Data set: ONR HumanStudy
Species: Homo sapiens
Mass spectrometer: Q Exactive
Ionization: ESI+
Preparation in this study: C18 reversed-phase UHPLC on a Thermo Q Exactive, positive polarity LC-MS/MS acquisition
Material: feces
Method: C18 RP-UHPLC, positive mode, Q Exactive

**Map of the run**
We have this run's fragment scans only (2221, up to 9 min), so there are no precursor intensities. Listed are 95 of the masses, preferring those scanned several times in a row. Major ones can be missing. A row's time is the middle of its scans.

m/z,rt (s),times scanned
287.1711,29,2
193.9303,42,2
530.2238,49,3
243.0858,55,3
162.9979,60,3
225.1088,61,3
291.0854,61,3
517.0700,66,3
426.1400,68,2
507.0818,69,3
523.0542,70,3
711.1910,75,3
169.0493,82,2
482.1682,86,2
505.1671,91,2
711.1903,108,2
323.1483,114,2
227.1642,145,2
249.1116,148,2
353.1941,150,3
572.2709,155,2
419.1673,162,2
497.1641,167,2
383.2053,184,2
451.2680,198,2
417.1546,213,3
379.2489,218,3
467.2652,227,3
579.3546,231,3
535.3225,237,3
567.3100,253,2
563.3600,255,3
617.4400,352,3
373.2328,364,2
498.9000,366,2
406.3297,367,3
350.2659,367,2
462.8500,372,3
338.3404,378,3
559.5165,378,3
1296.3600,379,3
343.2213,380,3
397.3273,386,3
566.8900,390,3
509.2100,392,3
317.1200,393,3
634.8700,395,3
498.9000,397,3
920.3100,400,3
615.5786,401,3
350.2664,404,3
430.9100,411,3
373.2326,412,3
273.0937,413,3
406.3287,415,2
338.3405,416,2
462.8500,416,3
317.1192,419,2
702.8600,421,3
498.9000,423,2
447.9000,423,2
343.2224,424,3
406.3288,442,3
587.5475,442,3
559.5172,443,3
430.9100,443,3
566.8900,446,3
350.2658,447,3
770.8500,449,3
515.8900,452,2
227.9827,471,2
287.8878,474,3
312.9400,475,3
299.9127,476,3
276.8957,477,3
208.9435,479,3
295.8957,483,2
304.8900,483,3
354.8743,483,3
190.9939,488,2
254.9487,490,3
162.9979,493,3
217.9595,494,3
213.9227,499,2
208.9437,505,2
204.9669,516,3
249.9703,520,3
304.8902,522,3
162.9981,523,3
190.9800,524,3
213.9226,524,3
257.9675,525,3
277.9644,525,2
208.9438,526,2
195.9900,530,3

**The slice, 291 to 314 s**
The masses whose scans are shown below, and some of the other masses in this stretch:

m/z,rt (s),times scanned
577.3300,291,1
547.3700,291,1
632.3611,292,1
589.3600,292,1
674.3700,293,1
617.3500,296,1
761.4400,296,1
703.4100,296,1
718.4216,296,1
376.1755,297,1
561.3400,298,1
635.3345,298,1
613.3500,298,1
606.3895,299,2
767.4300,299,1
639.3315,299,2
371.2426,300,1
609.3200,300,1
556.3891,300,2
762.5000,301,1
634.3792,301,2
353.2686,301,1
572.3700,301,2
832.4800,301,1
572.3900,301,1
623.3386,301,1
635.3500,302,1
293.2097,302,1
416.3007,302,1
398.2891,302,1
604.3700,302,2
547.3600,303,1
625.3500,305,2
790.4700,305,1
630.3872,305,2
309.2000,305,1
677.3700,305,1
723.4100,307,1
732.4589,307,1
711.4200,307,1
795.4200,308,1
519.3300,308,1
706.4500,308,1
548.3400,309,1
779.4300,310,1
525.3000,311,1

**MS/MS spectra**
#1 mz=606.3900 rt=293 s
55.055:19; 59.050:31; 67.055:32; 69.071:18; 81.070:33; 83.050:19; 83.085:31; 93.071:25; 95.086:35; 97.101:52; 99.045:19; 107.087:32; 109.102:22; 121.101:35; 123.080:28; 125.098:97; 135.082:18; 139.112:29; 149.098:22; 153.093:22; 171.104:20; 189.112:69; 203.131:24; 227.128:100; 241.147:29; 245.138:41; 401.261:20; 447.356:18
Best ion formula, uncertain: C30H56NO11+. (p = 0.88).
Peaks: m/z 55.055 C4H7+; m/z 59.050 C3H7O+; m/z 67.055 C5H7+; m/z 69.071 C5H9+; m/z 81.070 C6H9+; m/z 83.050 C5H7O+; m/z 83.085 C6H11+; m/z 93.071 C7H9+; m/z 95.086 C7H11+; m/z 97.101 C7H13+; m/z 99.045 C5H7O2+; m/z 107.087 C8H11+; m/z 109.102 C8H13+; m/z 121.101 C9H13+; m/z 123.080 C8H11O+; m/z 139.112 C9H15O+; m/z 189.112 C9H17O4+; m/z 227.128 C12H19O4+; m/z 245.138 C12H21O5+

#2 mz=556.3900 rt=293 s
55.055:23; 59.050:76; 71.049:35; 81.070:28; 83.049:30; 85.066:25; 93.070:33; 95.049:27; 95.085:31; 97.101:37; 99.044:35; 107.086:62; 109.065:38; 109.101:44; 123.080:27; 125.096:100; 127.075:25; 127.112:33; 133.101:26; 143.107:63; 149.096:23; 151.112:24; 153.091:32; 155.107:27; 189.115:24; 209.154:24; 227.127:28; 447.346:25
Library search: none. Formula: undetermined. Fragments with one fitting formula: 133.101 C10H13+, 109.101 C8H13+, 107.086 C8H11+, 97.101 C7H13+, 95.085 C7H11+, 93.070 C7H9+, 81.070 C6H9+, 59.050 C3H7O+, 55.055 C4H7+.

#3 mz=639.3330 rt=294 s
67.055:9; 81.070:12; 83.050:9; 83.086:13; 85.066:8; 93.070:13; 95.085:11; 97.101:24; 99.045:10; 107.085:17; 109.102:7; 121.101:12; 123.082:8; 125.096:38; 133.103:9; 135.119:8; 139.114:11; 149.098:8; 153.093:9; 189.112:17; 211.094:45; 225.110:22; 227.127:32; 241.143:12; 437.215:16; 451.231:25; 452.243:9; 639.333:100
Best ion formula, uncertain: C31H52NaO12+.
Peaks: m/z 67.055 C5H7+; m/z 81.070 C6H9+; m/z 83.050 C5H7O+; m/z 83.086 C6H11+; m/z 85.066 C5H9O+; m/z 93.070 C7H9+; m/z 95.085 C7H11+; m/z 97.101 C7H13+; m/z 99.045 C5H7O2+; m/z 107.085 C8H11+; m/z 109.102 C8H13+; m/z 121.101 C9H13+; m/z 123.082 C8H11O+; m/z 125.096 C8H13O+; m/z 189.112 C9H17O4+; m/z 211.094 C9H16NaO4+; m/z 639.333 precursor

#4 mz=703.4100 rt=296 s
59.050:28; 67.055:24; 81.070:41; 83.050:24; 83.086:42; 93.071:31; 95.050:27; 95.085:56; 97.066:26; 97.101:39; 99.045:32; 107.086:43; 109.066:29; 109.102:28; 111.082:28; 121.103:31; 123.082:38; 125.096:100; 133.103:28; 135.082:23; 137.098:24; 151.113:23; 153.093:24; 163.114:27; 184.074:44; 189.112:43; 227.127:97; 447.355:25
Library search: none. Formula: undetermined. Fragments with one fitting formula: 123.082 C8H11O+, 111.082 C7H11O+, 109.102 C8H13+, 109.066 C7H9O+, 107.086 C8H11+, 97.101 C7H13+, 97.066 C6H9O+, 93.071 C7H9+, 83.086 C6H11+, 81.070 C6H9+, 67.055 C5H7+, 59.050 C3H7O+.

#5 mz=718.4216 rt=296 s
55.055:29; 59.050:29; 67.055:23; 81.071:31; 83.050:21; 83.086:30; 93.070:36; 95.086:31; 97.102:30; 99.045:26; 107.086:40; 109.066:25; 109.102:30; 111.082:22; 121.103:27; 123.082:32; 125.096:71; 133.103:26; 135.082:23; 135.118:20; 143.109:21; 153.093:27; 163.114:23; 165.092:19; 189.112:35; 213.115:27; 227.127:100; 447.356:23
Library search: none. Formula: undetermined. Fragments with one fitting formula: 135.118 C10H15+, 123.082 C8H11O+, 121.103 C9H13+, 111.082 C7H11O+, 109.102 C8H13+, 109.066 C7H9O+, 107.086 C8H11+, 97.102 C7H13+, 95.086 C7H11+, 83.086 C6H11+, 81.071 C6H9+, 67.055 C5H7+, 59.050 C3H7O+, 55.055 C4H7+.

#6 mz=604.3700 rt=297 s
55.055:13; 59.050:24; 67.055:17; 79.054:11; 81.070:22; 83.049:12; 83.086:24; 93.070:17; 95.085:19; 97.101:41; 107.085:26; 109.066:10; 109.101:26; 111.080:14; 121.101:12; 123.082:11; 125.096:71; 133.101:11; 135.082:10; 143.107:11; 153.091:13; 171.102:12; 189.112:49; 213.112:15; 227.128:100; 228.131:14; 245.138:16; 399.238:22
Best ion formula, uncertain: C30H54NO11+.
Peaks: m/z 55.055 C4H7+; m/z 59.050 C3H7O+; m/z 67.055 C5H7+; m/z 79.054 C6H7+; m/z 81.070 C6H9+; m/z 83.049 C5H7O+; m/z 83.086 C6H11+; m/z 93.070 C7H9+; m/z 95.085 C7H11+; m/z 97.101 C7H13+; m/z 107.085 C8H11+; m/z 109.066 C7H9O+; m/z 109.101 C8H13+; m/z 111.080 C7H11O+; m/z 121.101 C9H13+; m/z 123.082 C8H11O+; m/z 125.096 C8H13O+; m/z 133.101 C10H13+; m/z 143.107 C8H15O2+; m/z 153.091 C9H13O2+; m/z 171.102 C9H15O3+; m/z 189.112 C9H17O4+; m/z 213.112 C11H17O4+; m/z 227.128 C12H19O4+; m/z 245.138 C12H21O5+; m/z 399.238 C21H35O7+

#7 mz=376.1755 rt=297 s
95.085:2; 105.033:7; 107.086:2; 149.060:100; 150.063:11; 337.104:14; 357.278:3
[M+NH4]+ of C20H22O6, probably Triethylene glycol dibenzoate, O=C(OCCOCCOCCOC(=O)c1ccccc1)c1ccccc1. (p = 0.89). Likely class: Benzene and substituted derivatives.
Peaks: m/z 105.033 C7H5O+ benzoyl; m/z 149.060 C9H9O2+ (piece *CCOC(=O)c1ccccc1)
Structure candidates for C20H22O6 [M+NH4]+, most likely first: Triethylene glycol dibenzoate, O=C(OCCOCCOCCOC(=O)c1ccccc1)c1ccccc1 0.89; something else 0.11

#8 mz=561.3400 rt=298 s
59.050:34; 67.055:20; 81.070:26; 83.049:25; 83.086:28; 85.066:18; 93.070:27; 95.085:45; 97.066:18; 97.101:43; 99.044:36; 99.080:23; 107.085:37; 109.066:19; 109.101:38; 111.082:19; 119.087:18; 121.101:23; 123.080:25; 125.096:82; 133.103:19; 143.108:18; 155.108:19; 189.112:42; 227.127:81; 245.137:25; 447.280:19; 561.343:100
Best ion formula, uncertain: C30H50NaO8+. The call may need more than this one scan. (p = 0.59).
Peaks: m/z 59.050 C3H7O+; m/z 67.055 C5H7+; m/z 81.070 C6H9+; m/z 83.049 C5H7O+; m/z 83.086 C6H11+; m/z 85.066 C5H9O+; m/z 93.070 C7H9+; m/z 95.085 C7H11+; m/z 97.066 C6H9O+; m/z 97.101 C7H13+; m/z 99.044 C5H7O2+; m/z 99.080 C6H11O+; m/z 107.085 C8H11+; m/z 109.066 C7H9O+; m/z 109.101 C8H13+; m/z 111.082 C7H11O+; m/z 119.087 C9H11+; m/z 121.101 C9H13+; m/z 123.080 C8H11O+; m/z 125.096 C8H13O+; m/z 189.112 C9H17O4+; m/z 561.343 precursor

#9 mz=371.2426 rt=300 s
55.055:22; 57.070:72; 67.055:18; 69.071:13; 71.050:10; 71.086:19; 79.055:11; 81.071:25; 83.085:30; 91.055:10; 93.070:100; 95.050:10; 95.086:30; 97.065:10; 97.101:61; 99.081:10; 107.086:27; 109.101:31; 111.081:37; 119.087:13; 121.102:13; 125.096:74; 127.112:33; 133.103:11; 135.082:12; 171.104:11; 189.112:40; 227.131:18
Best ion formula, uncertain: C20H35O6+. (p = 0.88).
Peaks: m/z 55.055 C4H7+; m/z 57.070 C4H9+; m/z 67.055 C5H7+; m/z 69.071 C5H9+; m/z 71.050 C4H7O+; m/z 71.086 C5H11+; m/z 79.055 C6H7+; m/z 81.071 C6H9+; m/z 83.085 C6H11+; m/z 91.055 C7H7+; m/z 93.070 C7H9+; m/z 95.050 C6H7O+; m/z 95.086 C7H11+; m/z 97.065 C6H9O+; m/z 97.101 C7H13+; m/z 99.081 C6H11O+; m/z 107.086 C8H11+; m/z 109.101 C8H13+; m/z 111.081 C7H11O+; m/z 119.087 C9H11+; m/z 121.102 C9H13+; m/z 125.096 C8H13O+; m/z 127.112 C8H15O+; m/z 189.112 C9H17O4+

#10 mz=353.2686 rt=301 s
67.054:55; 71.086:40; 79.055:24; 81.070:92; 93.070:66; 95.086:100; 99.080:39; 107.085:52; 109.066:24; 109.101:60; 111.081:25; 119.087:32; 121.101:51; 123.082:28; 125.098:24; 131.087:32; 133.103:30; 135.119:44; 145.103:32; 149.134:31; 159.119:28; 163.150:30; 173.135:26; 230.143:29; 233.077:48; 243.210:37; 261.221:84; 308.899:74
Ion C21H37O4+, likely [M+H]+ of C21H36O4; structure open. (p = 0.99).
Peaks: m/z 67.054 C5H7+; m/z 71.086 C5H11+; m/z 79.055 C6H7+; m/z 81.070 C6H9+; m/z 93.070 C7H9+; m/z 95.086 C7H11+; m/z 99.080 C6H11O+; m/z 107.085 C8H11+; m/z 109.066 C7H9O+; m/z 109.101 C8H13+; m/z 111.081 C7H11O+; m/z 119.087 C9H11+; m/z 121.101 C9H13+; m/z 243.210 C18H27+; m/z 261.221 C18H29O+ (loss of C3H8O3)

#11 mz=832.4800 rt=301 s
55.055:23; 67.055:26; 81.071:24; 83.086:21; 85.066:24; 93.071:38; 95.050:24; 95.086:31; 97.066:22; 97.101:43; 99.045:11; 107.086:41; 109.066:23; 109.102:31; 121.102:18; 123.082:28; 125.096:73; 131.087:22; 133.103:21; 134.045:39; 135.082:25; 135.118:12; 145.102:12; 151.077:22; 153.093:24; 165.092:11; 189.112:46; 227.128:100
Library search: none. Formula: undetermined. Fragments with one fitting formula: 145.102 C11H13+, 135.118 C10H15+, 123.082 C8H11O+, 121.102 C9H13+, 109.102 C8H13+, 109.066 C7H9O+, 107.086 C8H11+, 97.101 C7H13+, 95.086 C7H11+, 95.050 C6H7O+, 93.071 C7H9+, 83.086 C6H11+, 81.071 C6H9+, 67.055 C5H7+, 55.055 C4H7+.

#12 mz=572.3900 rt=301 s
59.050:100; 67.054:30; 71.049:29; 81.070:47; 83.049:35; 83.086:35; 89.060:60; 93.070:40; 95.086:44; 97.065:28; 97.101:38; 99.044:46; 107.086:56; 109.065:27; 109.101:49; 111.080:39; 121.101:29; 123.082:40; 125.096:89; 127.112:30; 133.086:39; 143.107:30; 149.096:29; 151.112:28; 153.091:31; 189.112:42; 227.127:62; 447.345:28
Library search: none. Formula candidates: C29H54N3O8+ 0.08. Fragments with one fitting formula: 123.082 C8H11O+, 121.101 C9H13+, 109.101 C8H13+, 107.086 C8H11+, 97.101 C7H13+, 95.086 C7H11+, 89.060 C4H9O2+, 83.086 C6H11+, 81.070 C6H9+, 67.054 C5H7+, 59.050 C3H7O+.

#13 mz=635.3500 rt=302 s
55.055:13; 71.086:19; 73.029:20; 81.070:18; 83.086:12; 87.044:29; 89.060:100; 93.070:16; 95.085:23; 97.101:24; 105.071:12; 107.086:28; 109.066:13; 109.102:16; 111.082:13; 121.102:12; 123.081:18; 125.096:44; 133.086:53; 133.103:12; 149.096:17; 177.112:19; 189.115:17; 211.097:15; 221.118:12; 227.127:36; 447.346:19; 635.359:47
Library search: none. Formula: undetermined. Fragments with one fitting formula: 121.102 C9H13+, 111.082 C7H11O+, 109.102 C8H13+, 107.086 C8H11+, 105.071 C8H9+, 97.101 C7H13+, 93.070 C7H9+, 89.060 C4H9O2+, 87.044 C4H7O2+, 83.086 C6H11+, 81.070 C6H9+, 73.029 C3H5O2+, 71.086 C5H11+, 55.055 C4H7+.

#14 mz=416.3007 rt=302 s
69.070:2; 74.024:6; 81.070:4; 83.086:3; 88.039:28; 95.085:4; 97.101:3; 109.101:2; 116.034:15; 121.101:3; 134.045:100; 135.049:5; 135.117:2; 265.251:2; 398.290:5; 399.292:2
Ion C22H42NO6+, likely [M+H]+ of C22H41NO6; structure open. (p = 0.99). Likely class: Carboxylic acids and derivatives.
Peaks: m/z 74.024 C2H4NO2+; m/z 88.039 C3H6NO2+; m/z 116.034 C4H6NO3+; m/z 134.045 C4H8NO4+; m/z 398.290 C22H40NO5+ (loss of H2O)
Structure candidates for C22H41NO6 [M+H]+, most likely first: 2-(12-hydroxyoctadecanoylamino)butanedioic acid, CCCCCCC(O)CCCCCCCCCCC(=O)NC(CC(=O)O)C(=O)O 0.46; 3-hydroxyoctadecanoyl aspartic acid, CCCCCCCCCCCCCCCC(O)CC(=O)NC(CC(=O)O)C(=O)O (in silico) 0.03; something else 0.51

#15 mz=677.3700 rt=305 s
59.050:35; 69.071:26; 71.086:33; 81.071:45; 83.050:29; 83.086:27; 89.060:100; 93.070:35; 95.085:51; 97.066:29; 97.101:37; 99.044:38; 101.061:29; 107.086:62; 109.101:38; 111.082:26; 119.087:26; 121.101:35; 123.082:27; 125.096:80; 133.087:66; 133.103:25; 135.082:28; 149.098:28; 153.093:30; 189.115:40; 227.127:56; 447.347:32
Ion C31H58NaO14+, likely [M+Na]+ of C31H58O14; structure open. This ion alone may not settle the call. (p = 0.74).
Peaks: m/z 59.050 C3H7O+; m/z 69.071 C5H9+; m/z 71.086 C5H11+; m/z 81.071 C6H9+; m/z 83.050 C5H7O+; m/z 83.086 C6H11+; m/z 89.060 C4H9O2+; m/z 93.070 C7H9+; m/z 95.085 C7H11+; m/z 97.066 C6H9O+; m/z 97.101 C7H13+; m/z 99.044 C5H7O2+; m/z 101.061 C5H9O2+; m/z 107.086 C8H11+; m/z 109.101 C8H13+; m/z 111.082 C7H11O+; m/z 119.087 C9H11+; m/z 121.101 C9H13+; m/z 123.082 C8H11O+; m/z 125.096 C8H13O+; m/z 133.103 C10H13+

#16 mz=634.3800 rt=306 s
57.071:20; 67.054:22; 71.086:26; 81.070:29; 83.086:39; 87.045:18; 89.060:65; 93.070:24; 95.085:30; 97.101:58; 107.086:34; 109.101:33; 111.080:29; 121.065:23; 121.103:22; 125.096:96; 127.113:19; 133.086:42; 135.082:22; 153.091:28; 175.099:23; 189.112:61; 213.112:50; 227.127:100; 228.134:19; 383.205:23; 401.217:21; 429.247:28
Best ion formula, uncertain: C31H56NO12+. This scan alone may not settle the call. (p = 0.86).
Peaks: m/z 57.071 C4H9+; m/z 67.054 C5H7+; m/z 71.086 C5H11+; m/z 81.070 C6H9+; m/z 83.086 C6H11+; m/z 87.045 C4H7O2+; m/z 89.060 C4H9O2+; m/z 93.070 C7H9+; m/z 95.085 C7H11+; m/z 97.101 C7H13+; m/z 107.086 C8H11+; m/z 109.101 C8H13+; m/z 111.080 C7H11O+; m/z 121.065 C8H9O+; m/z 121.103 C9H13+; m/z 125.096 C8H13O+; m/z 127.113 C8H15O+; m/z 133.086 C6H13O3+; m/z 153.091 C9H13O2+; m/z 189.112 C9H17O4+; m/z 213.112 C11H17O4+; m/z 227.127 C12H19O4+; m/z 383.205 C20H31O7+; m/z 401.217 C20H33O8+; m/z 429.247 C22H37O8+

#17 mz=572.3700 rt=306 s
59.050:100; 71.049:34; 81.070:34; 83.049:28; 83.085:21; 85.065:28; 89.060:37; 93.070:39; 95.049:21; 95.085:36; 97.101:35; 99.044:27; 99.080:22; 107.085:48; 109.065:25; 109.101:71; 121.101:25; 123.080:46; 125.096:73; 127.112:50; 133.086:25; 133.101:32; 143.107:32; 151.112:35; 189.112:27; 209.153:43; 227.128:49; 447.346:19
Composition C30H55NO7P+; not identified further. (p = 0.95). Likely class: Glycerophospholipids. This scan alone may not settle the call.
Peaks: m/z 59.050 C3H7O+; m/z 71.049 C4H7O+; m/z 81.070 C6H9+; m/z 83.049 C5H7O+; m/z 83.085 C6H11+; m/z 85.065 C5H9O+; m/z 93.070 C7H9+; m/z 95.049 C6H7O+; m/z 95.085 C7H11+; m/z 97.101 C7H13+; m/z 99.044 C5H7O2+; m/z 99.080 C6H11O+; m/z 107.085 C8H11+; m/z 109.065 C7H9O+; m/z 109.101 C8H13+; m/z 121.101 C9H13+; m/z 123.080 C8H11O+; m/z 125.096 C8H13O+; m/z 127.112 C8H15O+; m/z 133.101 C10H13+; m/z 143.107 C8H15O2+; m/z 151.112 C10H15O+; m/z 189.112 C9H17O4+; m/z 209.153 C13H21O2+; m/z 227.128 C12H19O4+; m/z 447.346 C28H47O4+

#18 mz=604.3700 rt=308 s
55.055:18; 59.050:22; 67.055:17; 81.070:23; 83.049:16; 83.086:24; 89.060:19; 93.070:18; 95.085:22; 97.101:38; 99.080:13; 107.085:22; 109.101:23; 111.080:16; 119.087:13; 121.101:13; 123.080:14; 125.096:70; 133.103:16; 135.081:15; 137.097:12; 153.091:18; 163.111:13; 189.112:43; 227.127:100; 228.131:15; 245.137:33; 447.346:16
Best ion formula, uncertain: C30H54NO11+.
Peaks: m/z 55.055 C4H7+; m/z 59.050 C3H7O+; m/z 67.055 C5H7+; m/z 81.070 C6H9+; m/z 83.049 C5H7O+; m/z 83.086 C6H11+; m/z 89.060 C4H9O2+; m/z 93.070 C7H9+; m/z 95.085 C7H11+; m/z 97.101 C7H13+; m/z 99.080 C6H11O+; m/z 107.085 C8H11+; m/z 109.101 C8H13+; m/z 111.080 C7H11O+; m/z 119.087 C9H11+; m/z 121.101 C9H13+; m/z 123.080 C8H11O+; m/z 125.096 C8H13O+; m/z 135.081 C9H11O+; m/z 137.097 C9H13O+; m/z 153.091 C9H13O2+; m/z 163.111 C11H15O+; m/z 189.112 C9H17O4+; m/z 227.127 C12H19O4+; m/z 245.137 C12H21O5+; m/z 447.346 C28H47O4+

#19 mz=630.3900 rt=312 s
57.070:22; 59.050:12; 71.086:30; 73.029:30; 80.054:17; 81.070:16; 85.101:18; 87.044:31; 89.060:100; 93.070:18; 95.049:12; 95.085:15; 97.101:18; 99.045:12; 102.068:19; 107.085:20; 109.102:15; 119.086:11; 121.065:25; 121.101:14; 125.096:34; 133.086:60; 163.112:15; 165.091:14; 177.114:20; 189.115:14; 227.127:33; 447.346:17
Best ion formula, uncertain: C32H56NO11+. This ion alone may not settle the call. (p = 0.51).
Peaks: m/z 57.070 C4H9+; m/z 59.050 C3H7O+; m/z 71.086 C5H11+; m/z 73.029 C3H5O2+; m/z 81.070 C6H9+; m/z 85.101 C6H13+; m/z 87.044 C4H7O2+; m/z 89.060 C4H9O2+; m/z 93.070 C7H9+; m/z 95.049 C6H7O+; m/z 95.085 C7H11+; m/z 97.101 C7H13+; m/z 99.045 C5H7O2+; m/z 107.085 C8H11+; m/z 109.102 C8H13+; m/z 119.086 C9H11+; m/z 121.065 C8H9O+; m/z 121.101 C9H13+; m/z 125.096 C8H13O+; m/z 133.086 C6H13O3+; m/z 163.112 C11H15O+; m/z 165.091 C10H13O2+; m/z 227.127 C12H19O4+; m/z 447.346 C28H47O4+

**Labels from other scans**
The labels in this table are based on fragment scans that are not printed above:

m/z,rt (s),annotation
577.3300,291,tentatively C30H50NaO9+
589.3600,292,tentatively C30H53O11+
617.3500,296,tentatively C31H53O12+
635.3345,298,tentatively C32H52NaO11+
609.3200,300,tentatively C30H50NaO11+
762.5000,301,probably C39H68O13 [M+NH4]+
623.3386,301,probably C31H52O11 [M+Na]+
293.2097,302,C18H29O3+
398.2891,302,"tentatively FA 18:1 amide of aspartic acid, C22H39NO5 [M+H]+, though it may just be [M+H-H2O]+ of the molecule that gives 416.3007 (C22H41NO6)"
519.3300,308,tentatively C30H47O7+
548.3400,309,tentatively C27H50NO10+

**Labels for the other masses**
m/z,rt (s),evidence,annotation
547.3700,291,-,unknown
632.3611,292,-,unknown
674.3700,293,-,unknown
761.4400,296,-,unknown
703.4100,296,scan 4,unknown
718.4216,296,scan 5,unknown
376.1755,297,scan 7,"likely Triethylene glycol dibenzoate, C20H22O6 [M+NH4]+, usually a lab contaminant"
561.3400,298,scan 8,tentatively C30H50NaO8+
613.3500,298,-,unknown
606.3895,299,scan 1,tentatively C30H56NO11+
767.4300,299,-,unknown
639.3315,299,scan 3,tentatively C31H52NaO12+
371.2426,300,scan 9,tentatively C20H35O6+
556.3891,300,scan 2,unknown
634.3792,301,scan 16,tentatively C31H56NO12+
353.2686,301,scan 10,probably C21H36O4 [M+H]+
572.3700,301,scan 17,probably C30H55NO7P+
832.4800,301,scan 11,unknown
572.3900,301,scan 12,unknown
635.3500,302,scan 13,unknown
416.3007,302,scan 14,probably C22H41NO6 [M+H]+
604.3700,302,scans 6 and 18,tentatively C30H54NO11+
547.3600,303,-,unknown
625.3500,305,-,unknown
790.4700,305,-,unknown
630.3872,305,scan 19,tentatively C32H56NO11+
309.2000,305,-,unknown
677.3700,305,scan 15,probably C31H58O14 [M+Na]+
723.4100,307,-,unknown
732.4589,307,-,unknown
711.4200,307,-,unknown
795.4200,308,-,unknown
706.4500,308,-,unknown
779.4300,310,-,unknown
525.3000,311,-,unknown